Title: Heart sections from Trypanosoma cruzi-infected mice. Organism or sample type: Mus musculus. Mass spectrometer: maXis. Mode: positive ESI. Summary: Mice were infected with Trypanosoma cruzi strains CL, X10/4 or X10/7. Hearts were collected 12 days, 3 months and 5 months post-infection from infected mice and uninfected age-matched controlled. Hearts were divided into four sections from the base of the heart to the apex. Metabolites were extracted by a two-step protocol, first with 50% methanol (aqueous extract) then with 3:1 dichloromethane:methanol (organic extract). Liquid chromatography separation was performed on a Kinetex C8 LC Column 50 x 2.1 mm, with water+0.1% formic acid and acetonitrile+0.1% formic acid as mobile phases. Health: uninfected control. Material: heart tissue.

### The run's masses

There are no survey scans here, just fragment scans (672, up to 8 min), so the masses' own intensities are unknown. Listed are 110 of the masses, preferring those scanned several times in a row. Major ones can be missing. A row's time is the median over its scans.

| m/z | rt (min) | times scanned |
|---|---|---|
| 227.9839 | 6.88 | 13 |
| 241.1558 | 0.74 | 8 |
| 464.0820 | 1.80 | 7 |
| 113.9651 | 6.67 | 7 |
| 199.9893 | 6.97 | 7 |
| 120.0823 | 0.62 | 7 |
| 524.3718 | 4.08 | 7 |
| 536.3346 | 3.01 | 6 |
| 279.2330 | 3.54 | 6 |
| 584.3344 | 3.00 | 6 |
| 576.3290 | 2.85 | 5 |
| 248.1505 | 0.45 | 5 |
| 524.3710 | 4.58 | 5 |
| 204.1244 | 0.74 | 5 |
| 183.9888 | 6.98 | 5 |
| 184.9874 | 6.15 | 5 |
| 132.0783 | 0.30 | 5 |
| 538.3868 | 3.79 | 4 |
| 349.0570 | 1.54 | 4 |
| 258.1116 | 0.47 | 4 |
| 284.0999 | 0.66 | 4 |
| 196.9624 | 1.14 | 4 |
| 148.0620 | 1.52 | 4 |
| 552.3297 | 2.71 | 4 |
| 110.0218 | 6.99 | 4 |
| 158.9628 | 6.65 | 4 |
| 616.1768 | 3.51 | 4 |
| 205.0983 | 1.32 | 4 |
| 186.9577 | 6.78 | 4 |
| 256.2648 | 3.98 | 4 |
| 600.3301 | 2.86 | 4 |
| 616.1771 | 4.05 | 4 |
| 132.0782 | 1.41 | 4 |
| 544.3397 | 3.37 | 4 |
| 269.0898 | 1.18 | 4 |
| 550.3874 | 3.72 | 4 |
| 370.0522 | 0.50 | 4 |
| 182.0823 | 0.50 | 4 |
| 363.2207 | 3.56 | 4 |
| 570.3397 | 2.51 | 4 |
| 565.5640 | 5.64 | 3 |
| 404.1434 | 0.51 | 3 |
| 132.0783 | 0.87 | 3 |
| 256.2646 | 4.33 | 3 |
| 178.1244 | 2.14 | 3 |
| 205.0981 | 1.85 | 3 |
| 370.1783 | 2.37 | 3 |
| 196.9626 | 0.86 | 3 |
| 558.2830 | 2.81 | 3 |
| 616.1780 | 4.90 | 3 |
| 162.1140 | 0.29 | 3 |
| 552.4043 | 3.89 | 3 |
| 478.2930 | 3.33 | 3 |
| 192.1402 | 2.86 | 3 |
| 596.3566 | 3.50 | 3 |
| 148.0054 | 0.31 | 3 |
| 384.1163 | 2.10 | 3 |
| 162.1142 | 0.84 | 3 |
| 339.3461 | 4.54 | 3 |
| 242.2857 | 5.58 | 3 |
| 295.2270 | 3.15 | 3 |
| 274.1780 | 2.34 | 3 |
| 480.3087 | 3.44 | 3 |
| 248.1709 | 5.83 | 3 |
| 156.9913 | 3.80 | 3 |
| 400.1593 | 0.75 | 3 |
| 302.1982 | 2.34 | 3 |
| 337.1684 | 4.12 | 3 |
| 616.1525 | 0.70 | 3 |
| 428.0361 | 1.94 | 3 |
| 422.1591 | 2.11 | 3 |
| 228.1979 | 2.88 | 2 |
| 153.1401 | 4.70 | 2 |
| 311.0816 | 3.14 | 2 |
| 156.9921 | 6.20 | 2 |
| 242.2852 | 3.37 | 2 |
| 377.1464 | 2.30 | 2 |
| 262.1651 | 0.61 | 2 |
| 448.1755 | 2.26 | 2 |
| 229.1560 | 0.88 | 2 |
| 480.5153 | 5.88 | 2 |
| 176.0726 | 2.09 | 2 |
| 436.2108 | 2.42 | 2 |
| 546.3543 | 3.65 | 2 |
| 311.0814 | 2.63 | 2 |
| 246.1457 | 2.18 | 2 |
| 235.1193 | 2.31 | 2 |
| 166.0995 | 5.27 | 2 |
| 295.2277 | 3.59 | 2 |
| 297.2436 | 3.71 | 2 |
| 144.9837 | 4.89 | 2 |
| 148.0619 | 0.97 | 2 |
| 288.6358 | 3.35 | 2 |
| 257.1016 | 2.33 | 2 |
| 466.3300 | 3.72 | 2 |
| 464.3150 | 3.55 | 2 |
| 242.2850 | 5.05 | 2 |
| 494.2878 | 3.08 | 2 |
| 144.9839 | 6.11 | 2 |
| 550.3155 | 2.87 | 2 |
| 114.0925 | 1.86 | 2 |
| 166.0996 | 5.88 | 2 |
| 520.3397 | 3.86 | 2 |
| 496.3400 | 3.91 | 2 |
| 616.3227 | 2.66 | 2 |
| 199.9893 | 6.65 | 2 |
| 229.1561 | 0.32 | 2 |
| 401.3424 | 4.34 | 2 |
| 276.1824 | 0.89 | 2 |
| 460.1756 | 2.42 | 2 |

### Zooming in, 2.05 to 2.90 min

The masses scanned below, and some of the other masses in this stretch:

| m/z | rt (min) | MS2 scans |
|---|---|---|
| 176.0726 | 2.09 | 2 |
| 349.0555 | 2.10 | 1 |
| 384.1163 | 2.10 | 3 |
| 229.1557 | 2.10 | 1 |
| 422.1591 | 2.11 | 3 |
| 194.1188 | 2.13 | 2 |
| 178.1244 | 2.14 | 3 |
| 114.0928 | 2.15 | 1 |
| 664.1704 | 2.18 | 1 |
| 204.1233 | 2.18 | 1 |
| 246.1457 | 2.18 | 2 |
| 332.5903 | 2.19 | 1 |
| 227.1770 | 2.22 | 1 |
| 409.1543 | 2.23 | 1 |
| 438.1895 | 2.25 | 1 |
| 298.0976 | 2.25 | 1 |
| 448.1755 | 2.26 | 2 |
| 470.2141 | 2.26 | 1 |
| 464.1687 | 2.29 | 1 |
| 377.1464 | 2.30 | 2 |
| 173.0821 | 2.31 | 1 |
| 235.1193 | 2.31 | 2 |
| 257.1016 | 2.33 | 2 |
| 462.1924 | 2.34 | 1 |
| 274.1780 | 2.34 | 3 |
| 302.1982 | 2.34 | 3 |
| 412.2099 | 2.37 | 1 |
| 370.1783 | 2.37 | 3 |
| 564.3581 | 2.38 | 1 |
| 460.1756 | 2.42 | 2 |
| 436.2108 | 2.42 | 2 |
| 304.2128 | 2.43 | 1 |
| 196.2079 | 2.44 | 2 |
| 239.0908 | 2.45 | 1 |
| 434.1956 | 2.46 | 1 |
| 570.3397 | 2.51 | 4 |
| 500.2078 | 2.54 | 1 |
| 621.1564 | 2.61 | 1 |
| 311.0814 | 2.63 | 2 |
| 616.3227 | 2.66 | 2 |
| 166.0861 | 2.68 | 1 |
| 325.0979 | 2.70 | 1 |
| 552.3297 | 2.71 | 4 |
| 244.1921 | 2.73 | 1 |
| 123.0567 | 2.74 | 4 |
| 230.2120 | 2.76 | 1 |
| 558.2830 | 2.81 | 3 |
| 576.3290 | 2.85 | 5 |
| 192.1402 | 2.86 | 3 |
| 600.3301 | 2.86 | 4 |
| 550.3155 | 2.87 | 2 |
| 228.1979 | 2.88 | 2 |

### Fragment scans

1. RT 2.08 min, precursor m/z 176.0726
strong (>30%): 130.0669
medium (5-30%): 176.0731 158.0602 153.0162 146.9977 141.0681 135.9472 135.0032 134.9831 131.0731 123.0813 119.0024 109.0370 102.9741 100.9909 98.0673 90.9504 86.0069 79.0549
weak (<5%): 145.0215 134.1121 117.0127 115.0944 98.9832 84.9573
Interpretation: Ion C10H10NO2+, likely [M+H]+ of C10H9NO2; structure open.
Peaks: 176.0731 = C10H10NO2+ precursor; 158.0602 = C10H8NO+ (H2O lost); 130.0669 = C9H8N+ (CH2O2 lost); 79.0549 = C6H7+ (C4H3NO2 lost)

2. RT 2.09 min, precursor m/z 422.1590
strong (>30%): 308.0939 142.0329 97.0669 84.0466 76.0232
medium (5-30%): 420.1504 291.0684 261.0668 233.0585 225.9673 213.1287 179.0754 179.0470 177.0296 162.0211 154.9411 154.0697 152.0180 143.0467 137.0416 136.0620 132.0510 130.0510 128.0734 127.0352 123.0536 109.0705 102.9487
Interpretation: Ion C16H28N3O8S+, likely [M+H]+ of C16H27N3O8S; structure open. This scan alone may not settle the call.
Peaks: 261.0668 = C7H17O8S+; 225.9673 = C4H4NO8S+; 213.1287 = C15H17O+; 179.0754 = C7H15O3S+; 179.0470 = C8H7N2O3+; 177.0296 = C8H5N2O3+; 154.0697 = C8H12NS+; 152.0180 = C7H6NOS+; 143.0467 = C5H7N2O3+; 142.0329 = C6H8NOS+; 136.0620 = C4H10NO4+; 130.0510 = C5H8NO3+; 128.0734 = C6H10NO2+; 97.0669 = C6H9O+; 84.0466 = C4H6NO+; 76.0232 = C2H6NS+

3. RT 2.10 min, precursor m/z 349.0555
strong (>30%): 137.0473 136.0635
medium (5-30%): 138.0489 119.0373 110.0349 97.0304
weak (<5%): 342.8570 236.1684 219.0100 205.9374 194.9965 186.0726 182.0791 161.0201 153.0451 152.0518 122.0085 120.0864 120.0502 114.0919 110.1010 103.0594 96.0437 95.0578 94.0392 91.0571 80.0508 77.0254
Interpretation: [M+H]+ of C10H13N4O8P; best candidate, uncertain: Inosine-5'-monophosphate, O=c1nc[nH]c2c1ncn2C1OC(COP(=O)(O)O)C(O)C1O. Likely class: Purine nucleotides.
Chance of each structure for C10H13N4O8P [M+H]+: Inosine-5'-monophosphate, O=c1nc[nH]c2c1ncn2C1OC(COP(=O)(O)O)C(O)C1O: 0.64; other: 0.36
Peaks: 110.0349 = C4H4N3O+; 97.0304 = C5H5O2+; 94.0392 = C4H4N3+

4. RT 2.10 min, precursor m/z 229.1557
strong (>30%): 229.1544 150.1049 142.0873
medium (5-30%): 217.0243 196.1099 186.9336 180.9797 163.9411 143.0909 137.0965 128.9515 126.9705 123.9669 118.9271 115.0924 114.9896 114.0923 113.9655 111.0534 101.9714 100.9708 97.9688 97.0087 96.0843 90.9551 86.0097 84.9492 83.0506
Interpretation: Best ion formula, uncertain: C11H21N2O3+. This scan alone may not settle the call.

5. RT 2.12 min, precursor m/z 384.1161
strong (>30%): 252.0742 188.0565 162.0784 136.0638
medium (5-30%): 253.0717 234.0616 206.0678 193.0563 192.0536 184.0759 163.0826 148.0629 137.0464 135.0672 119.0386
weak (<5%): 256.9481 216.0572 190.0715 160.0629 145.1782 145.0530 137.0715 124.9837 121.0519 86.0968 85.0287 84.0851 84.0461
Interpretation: Putatively S-N6-succinyladenosine (C14H17N5O8, [M+H]+): O=C(O)CC(Nc1ncnc2c1ncn2C1OC(CO)C(O)C1O)C(=O)O. (Nucleosides, nucleotides, and analogues / Purine nucleosides).
Peaks: 234.0616 = C8H12NO7+; 136.0638 = C5H6N5+ protonated adenine; 85.0287 = C4H5O2+

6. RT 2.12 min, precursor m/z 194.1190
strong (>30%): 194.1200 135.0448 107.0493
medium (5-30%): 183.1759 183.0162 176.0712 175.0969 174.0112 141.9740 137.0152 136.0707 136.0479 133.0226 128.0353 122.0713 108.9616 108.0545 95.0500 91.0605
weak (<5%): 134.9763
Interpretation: The ion is C11H16NO2+. This scan alone may not settle the call.
Peaks: 194.1200 = C11H16NO2+ precursor; 135.0448 = C8H7O2+ (C3H9N lost); 107.0493 = C7H7O+ (C4H9NO lost); 95.0500 = C6H7O+ (C5H9NO lost)

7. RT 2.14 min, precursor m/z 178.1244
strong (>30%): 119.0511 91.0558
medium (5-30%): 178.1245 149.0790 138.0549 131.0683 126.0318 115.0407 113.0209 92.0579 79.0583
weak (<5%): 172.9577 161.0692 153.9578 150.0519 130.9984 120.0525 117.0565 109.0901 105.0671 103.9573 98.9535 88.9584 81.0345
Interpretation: The ion is C11H16NO+. This scan alone may not settle the call.
Peaks: 178.1245 = C11H16NO+ precursor; 119.0511 = C8H7O+ (C3H9N lost); 91.0558 = C7H7+ (C4H9NO lost); 81.0345 = C5H5O+ (C6H11N lost)

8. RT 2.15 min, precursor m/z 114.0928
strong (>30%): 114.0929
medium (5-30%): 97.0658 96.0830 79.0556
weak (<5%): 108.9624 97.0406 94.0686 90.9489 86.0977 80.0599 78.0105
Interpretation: [M+H]+ of C6H11NO; best candidate, uncertain: Caprolactam, OC1=NCCCCC1. This scan alone may not settle the call.
Chance of each structure for C6H11NO [M+H]+: Caprolactam, OC1=NCCCCC1: 0.62; Cyclohexanone oxime, ON=C1CCCCC1: 0.03; other: 0.35
Peaks: 114.0929 = C6H12NO+ precursor; 97.0658 = C6H9O+ (NH3 lost); 96.0830 = C6H10N+ (H2O lost); 86.0977 = C5H12N+ (CO lost); 79.0556 = C6H7+ (H2O + NH3 lost)

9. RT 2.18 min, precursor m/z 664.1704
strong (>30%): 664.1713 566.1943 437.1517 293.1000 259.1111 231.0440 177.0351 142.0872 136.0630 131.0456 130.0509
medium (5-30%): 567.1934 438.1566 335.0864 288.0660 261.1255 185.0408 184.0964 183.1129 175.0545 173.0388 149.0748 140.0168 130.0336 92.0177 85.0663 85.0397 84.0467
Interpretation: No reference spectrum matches. No formula scored well. Precursor loses H3PO4 to 566.1943. Small ions: 85.0397 C3H5N2O+, 84.0467 C4H6NO+. Often a marker: 84.0467 (glutamate or glutamine fragment); isomers are possible.

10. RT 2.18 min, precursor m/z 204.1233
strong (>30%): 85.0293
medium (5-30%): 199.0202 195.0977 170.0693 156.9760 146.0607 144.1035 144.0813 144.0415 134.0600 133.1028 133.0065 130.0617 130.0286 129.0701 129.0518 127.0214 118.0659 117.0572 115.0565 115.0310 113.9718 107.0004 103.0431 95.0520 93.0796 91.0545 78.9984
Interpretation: Best ion formula, uncertain: C9H18NO4+.
Peaks: 144.1035 = C7H14NO2+ (C2H4O2 lost); 134.0600 = C8H8NO+; 118.0659 = C8H8N+; 117.0572 = C5H9O3+ (C4H9NO lost); 115.0565 = C9H7+; 91.0545 = C7H7+; 85.0293 = C4H5O2+

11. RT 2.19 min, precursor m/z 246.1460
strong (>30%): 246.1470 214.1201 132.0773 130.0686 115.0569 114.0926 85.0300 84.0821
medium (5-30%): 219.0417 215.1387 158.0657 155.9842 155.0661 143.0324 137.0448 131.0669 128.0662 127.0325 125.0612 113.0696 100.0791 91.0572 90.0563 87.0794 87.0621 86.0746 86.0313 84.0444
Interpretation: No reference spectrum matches. No formula scored well. Precursor loses CH4O to 214.1201. Small ions: 90.0563 C3H8NO2+, 85.0300 C4H5O2+, 84.0821 C5H10N+. Often a marker: 84.0821 (lysine or pipecolate immonium); isomers are possible.

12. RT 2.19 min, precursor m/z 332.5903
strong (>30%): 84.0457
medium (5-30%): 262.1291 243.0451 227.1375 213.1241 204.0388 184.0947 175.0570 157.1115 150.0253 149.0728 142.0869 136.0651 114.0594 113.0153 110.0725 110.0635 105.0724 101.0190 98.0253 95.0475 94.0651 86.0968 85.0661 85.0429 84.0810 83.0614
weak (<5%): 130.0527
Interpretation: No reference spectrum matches. No formula scored well. Small ions: 98.0253 C4H4NO2+, 86.0968 C5H12N+, 84.0810 C5H10N+. Often a marker: 86.0968 (leucine or isoleucine immonium), 84.0810 (lysine or pipecolate immonium); isomers are possible.

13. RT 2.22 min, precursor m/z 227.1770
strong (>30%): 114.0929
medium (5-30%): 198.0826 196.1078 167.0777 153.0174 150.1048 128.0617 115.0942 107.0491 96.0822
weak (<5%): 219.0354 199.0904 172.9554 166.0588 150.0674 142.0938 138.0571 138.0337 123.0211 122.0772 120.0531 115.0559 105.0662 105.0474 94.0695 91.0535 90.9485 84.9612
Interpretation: Comes out with scan 8, and together they fit one molecule, C6H11NO, as [M+H]+ there and [2M+H]+ here. So this ion is probably C12H23N2O2+.
Peaks: 114.0929 = C6H12NO+; 107.0491 = C7H7O+; 105.0662 = C3H9N2O2+; 96.0822 = C6H10N+

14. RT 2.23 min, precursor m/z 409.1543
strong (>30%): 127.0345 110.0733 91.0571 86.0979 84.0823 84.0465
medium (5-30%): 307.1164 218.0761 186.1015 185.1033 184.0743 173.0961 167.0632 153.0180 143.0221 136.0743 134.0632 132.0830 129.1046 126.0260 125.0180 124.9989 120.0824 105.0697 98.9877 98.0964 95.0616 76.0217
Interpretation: Best ion formula, uncertain: C18H25N4O5S+. This spectrum alone may not be enough to confirm it.
Peaks: 307.1164 = C15H19N2O3S+; 218.0761 = C11H12N3S+; 132.0830 = C9H10N+; 129.1046 = C6H13N2O+; 125.0180 = C5H5N2S+; 124.9989 = C4HN2O3+; 120.0824 = C8H10N+; 110.0733 = C5H8N3+; 105.0697 = C8H9+; 98.0964 = C6H12N+; 95.0616 = C5H7N2+; 91.0571 = C4H11S+; 86.0979 = C5H12N+; 84.0823 = C5H10N+; 84.0465 = C4H6NO+; 76.0217 = C2H6NS+

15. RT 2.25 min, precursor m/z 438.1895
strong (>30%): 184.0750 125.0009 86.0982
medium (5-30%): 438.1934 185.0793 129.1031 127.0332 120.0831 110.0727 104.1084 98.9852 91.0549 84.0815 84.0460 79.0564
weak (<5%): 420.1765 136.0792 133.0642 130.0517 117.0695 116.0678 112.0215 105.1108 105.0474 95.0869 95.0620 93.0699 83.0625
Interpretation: Tentatively the lipid LPC 10:3;O2 (C18H32NO9P, [M+H]+).
Peaks: 438.1934 = C18H33NO9P+ precursor; 184.0750 = C5H15NO4P+; 130.0517 = C5H8NO3+; 125.0009 = C2H6O4P+; 120.0831 = C8H10N+; 104.1084 = C5H14NO+; 98.9852 = H4O4P+; 91.0549 = C7H7+; 86.0982 = C5H12N+; 84.0815 = C5H10N+; 84.0460 = C4H6NO+; 79.0564 = C6H7+

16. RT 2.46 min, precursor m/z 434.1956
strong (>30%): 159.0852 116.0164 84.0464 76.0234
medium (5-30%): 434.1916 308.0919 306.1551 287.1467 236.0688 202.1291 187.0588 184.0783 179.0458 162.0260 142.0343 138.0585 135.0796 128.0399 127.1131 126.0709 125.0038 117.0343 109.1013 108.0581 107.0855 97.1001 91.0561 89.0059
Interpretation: Ion C18H32N3O7S+, likely [M+H]+ of C18H31N3O7S; structure open. Likely class: Carboxylic acids and derivatives.
Chance of each structure for C18H31N3O7S [M+H]+: CCCCCC(=O)CCSCC(NC(=O)CCC(N)C(=O)O)C(=O)NCC(=O)O (in silico): 0.15; CCCCCC(CC=O)SCC(NC(=O)CCC(N)C(=O)O)C(=O)NCC(=O)O: 0.11; other: 0.74
Peaks: 308.0919 = C10H18N3O6S+; 287.1467 = C13H23N2O3S+; 236.0688 = C10H10N3O4+; 202.1291 = C10H20NOS+; 179.0458 = C8H7N2O3+; 159.0852 = C8H15OS+; 138.0585 = C4H12NO2S+; 127.1131 = C8H15O+; 117.0343 = C8H5O+; 116.0164 = C4H6NOS+; 109.1013 = C8H13+; 107.0855 = C8H11+; 91.0561 = C7H7+; 89.0059 = C3H5OS+; 84.0464 = C4H6NO+; 76.0234 = C2H6NS+

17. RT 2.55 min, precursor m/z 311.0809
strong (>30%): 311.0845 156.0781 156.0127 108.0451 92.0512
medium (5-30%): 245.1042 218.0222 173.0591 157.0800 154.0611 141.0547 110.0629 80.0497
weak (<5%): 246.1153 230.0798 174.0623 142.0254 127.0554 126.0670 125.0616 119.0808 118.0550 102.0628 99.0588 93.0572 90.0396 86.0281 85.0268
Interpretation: [M+H]+, C12H14N4O4S, COc1cc(NS(=O)(=O)c2ccc(N)cc2)nc(OC)n1, Sulfadimethoxine [level 2].
Peaks: 311.0845 = C12H15N4O4S+ precursor; 245.1042 = C12H13N4O2+ (H2O2S lost); 173.0591 = C6H9N2O4+; 156.0781 = C6H10N3O2+; 156.0127 = C6H6NO2S+; 154.0611 = C6H8N3O2+; 127.0554 = C10H7+; 126.0670 = C5H8N3O+; 125.0616 = C7H9O2+; 110.0629 = C6H8NO+; 108.0451 = C6H6NO+; 92.0512 = C6H6N+; 80.0497 = C5H6N+

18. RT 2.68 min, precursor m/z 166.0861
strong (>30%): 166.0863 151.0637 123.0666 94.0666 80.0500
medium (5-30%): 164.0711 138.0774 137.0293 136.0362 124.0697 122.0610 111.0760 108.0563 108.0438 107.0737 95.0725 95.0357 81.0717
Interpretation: Ion C9H12NO2+, likely [M+H]+ of C9H11NO2; structure open.
Chance of each structure for C9H11NO2 [M+H]+: 4-methoxy-1,5,6,7-tetrahydrocyclopenta[b]pyridin-2-one, COc1cc(=O)[nH]c2c1CCC2: 0.11; other: 0.89
Peaks: 166.0863 = C9H12NO2+ precursor; 122.0610 = C7H8NO+ (C2H4O lost); 108.0438 = C6H6NO+ (C3H6O lost); 94.0666 = C6H8N+ (C3H4O2 lost); 81.0717 = C6H9+ (C3H3NO2 lost); 80.0500 = C5H6N+ (C4H6O2 lost)

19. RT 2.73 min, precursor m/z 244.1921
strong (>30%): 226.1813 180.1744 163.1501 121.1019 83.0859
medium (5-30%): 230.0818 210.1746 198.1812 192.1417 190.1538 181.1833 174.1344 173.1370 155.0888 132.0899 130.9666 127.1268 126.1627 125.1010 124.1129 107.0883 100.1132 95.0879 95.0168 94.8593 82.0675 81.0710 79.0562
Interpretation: C13H25NO3, [M+H]+: N-Undecanoylglycine or an isomer (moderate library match). CCCCCCCCCCC(=O)NCC(=O)O Chain isomers are possible.
Peaks: 226.1813 = C13H24NO2+ (H2O lost); 180.1744 = C12H22N+ (CH2O2 + H2O lost); 163.1501 = C12H19+; 121.1019 = C9H13+; 107.0883 = C8H11+; 95.0879 = C7H11+; 83.0859 = C6H11+; 81.0710 = C6H9+

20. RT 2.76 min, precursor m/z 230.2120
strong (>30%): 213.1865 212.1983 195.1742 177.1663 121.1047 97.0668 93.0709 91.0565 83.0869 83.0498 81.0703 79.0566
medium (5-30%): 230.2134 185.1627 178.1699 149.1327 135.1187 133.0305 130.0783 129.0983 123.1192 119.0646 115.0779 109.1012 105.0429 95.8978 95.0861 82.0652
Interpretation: Ion C13H28NO2+, likely [M+NH4]+ of C13H24O2; structure open.
Chance of each structure for C13H24O2 [M+NH4]+: delta-Tridecalactone, CCCCCCCCC1CCCC(=O)O1: 0.07; 5-nonyloxolan-2-one, CCCCCCCCCC1CCC(=O)O1: 0.04; other: 0.89
Peaks: 230.2134 = C13H28NO2+ precursor; 213.1865 = C13H25O2+ (NH3 lost); 195.1742 = C13H23O+ (H2O + NH3 lost); 177.1663 = C13H21+ (2 H2O + NH3 lost); 149.1327 = C11H17+; 135.1187 = C10H15+; 123.1192 = C9H15+; 115.0779 = C6H11O2+; 109.1012 = C8H13+; 97.0668 = C6H9O+; 95.0861 = C7H11+; 93.0709 = C7H9+; 91.0565 = C7H7+; 83.0869 = C6H11+; 83.0498 = C5H7O+; 81.0703 = C6H9+; 79.0566 = C6H7+

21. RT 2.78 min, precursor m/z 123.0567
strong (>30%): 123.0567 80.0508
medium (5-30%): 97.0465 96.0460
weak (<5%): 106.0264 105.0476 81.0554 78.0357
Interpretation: C6H6N2O, seen as [M+H]+; assigned to Nicotinamide, NC(=O)c1cccnc1.
Chance of each structure for C6H6N2O [M+H]+: Nicotinamide, NC(=O)c1cccnc1: 0.90; other: 0.10
Peaks: 123.0567 = C6H7N2O+ precursor; 96.0460 = C5H6NO+ (HCN lost); 80.0508 = C5H6N+ (HNCO lost); 78.0357 = C5H4N+ (CH3NO lost)

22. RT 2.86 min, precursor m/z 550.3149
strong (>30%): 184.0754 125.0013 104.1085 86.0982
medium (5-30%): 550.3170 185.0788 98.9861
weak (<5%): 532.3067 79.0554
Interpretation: The ion is C26H49NO9P+.
Peaks: 550.3170 = C26H49NO9P+ precursor; 125.0013 = C2H6O4P+; 104.1085 = C5H14NO+; 98.9861 = H4O4P+; 86.0982 = C5H12N+

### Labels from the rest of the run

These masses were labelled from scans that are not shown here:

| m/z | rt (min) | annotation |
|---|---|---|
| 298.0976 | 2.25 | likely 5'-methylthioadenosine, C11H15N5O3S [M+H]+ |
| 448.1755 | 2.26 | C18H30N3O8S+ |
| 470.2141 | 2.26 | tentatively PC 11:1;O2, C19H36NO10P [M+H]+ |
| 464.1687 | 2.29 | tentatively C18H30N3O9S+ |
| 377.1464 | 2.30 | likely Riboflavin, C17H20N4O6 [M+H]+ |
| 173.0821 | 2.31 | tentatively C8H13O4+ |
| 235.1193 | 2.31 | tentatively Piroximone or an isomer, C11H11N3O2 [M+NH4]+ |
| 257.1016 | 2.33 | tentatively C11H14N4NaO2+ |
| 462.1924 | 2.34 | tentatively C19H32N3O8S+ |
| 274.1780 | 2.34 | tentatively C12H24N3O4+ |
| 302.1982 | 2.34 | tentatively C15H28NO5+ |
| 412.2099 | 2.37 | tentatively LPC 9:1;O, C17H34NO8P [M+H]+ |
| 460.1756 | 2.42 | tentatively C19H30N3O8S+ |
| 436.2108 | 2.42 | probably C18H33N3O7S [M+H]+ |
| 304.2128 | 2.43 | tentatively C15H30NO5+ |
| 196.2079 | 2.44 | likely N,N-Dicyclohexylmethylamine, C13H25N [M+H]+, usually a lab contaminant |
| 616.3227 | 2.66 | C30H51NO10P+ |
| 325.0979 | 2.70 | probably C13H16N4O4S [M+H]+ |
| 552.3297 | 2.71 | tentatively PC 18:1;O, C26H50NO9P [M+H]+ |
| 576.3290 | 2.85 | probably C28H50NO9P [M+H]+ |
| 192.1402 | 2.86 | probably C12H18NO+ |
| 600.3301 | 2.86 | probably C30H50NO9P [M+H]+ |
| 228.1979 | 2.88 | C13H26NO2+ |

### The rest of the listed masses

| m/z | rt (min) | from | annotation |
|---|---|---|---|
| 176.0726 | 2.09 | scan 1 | probably C10H9NO2 [M+H]+ |
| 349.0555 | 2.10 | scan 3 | tentatively Inosine-5'-monophosphate, C10H13N4O8P [M+H]+ |
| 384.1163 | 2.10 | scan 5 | putatively S-N6-succinyladenosine, C14H17N5O8 [M+H]+ |
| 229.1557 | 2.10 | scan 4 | tentatively C11H21N2O3+ |
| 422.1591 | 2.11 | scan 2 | probably C16H27N3O8S [M+H]+ |
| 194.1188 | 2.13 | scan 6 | probably C11H16NO2+ |
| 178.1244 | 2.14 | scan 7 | probably C11H16NO+ |
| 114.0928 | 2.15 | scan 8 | tentatively Caprolactam, C6H11NO [M+H]+, usually a lab contaminant |
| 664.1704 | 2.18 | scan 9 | unknown |
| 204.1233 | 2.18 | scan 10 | tentatively C9H18NO4+ |
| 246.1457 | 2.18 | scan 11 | unknown |
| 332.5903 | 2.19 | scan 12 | unknown |
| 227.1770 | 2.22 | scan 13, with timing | probably [2M+H]+ of the molecule that gives 114.0928 (tentatively Caprolactam), usually a lab contaminant |
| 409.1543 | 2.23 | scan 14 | tentatively C18H25N4O5S+ |
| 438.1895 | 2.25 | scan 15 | tentatively LPC 10:3;O2, C18H32NO9P [M+H]+ |
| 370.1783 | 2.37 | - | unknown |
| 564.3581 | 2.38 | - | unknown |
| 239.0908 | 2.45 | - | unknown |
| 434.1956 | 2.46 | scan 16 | probably C18H31N3O7S [M+H]+ |
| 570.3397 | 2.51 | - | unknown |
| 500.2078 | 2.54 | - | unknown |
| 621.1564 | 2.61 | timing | probably [2M+H]+ of the molecule that gives 311.0814 (putatively Sulfadimethoxine), often an added standard |
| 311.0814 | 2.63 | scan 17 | putatively Sulfadimethoxine, C12H14N4O4S [M+H]+, often an added standard |
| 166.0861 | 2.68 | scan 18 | probably C9H11NO2 [M+H]+ |
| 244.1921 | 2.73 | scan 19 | tentatively N-Undecanoylglycine or an isomer, C13H25NO3 [M+H]+ |
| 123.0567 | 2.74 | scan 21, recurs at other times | Nicotinamide, C6H6N2O [M+H]+ (perhaps background, or a peak's tail) |
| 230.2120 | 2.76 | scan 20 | probably C13H24O2 [M+NH4]+ |
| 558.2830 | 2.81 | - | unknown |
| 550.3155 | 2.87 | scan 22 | C26H49NO9P+ |

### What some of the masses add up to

- At 2.15 min, 2 masses probably come from one molecule, tentatively Caprolactam (C6H11NO), usually a lab contaminant: 114.0928 [M+H]+ and 227.1770 [2M+H]+.
- At 2.63 min, 2 masses probably come from one molecule, putatively Sulfadimethoxine (C12H14N4O4S), often an added standard: 311.0814 [M+H]+ and 621.1564 [2M+H]+.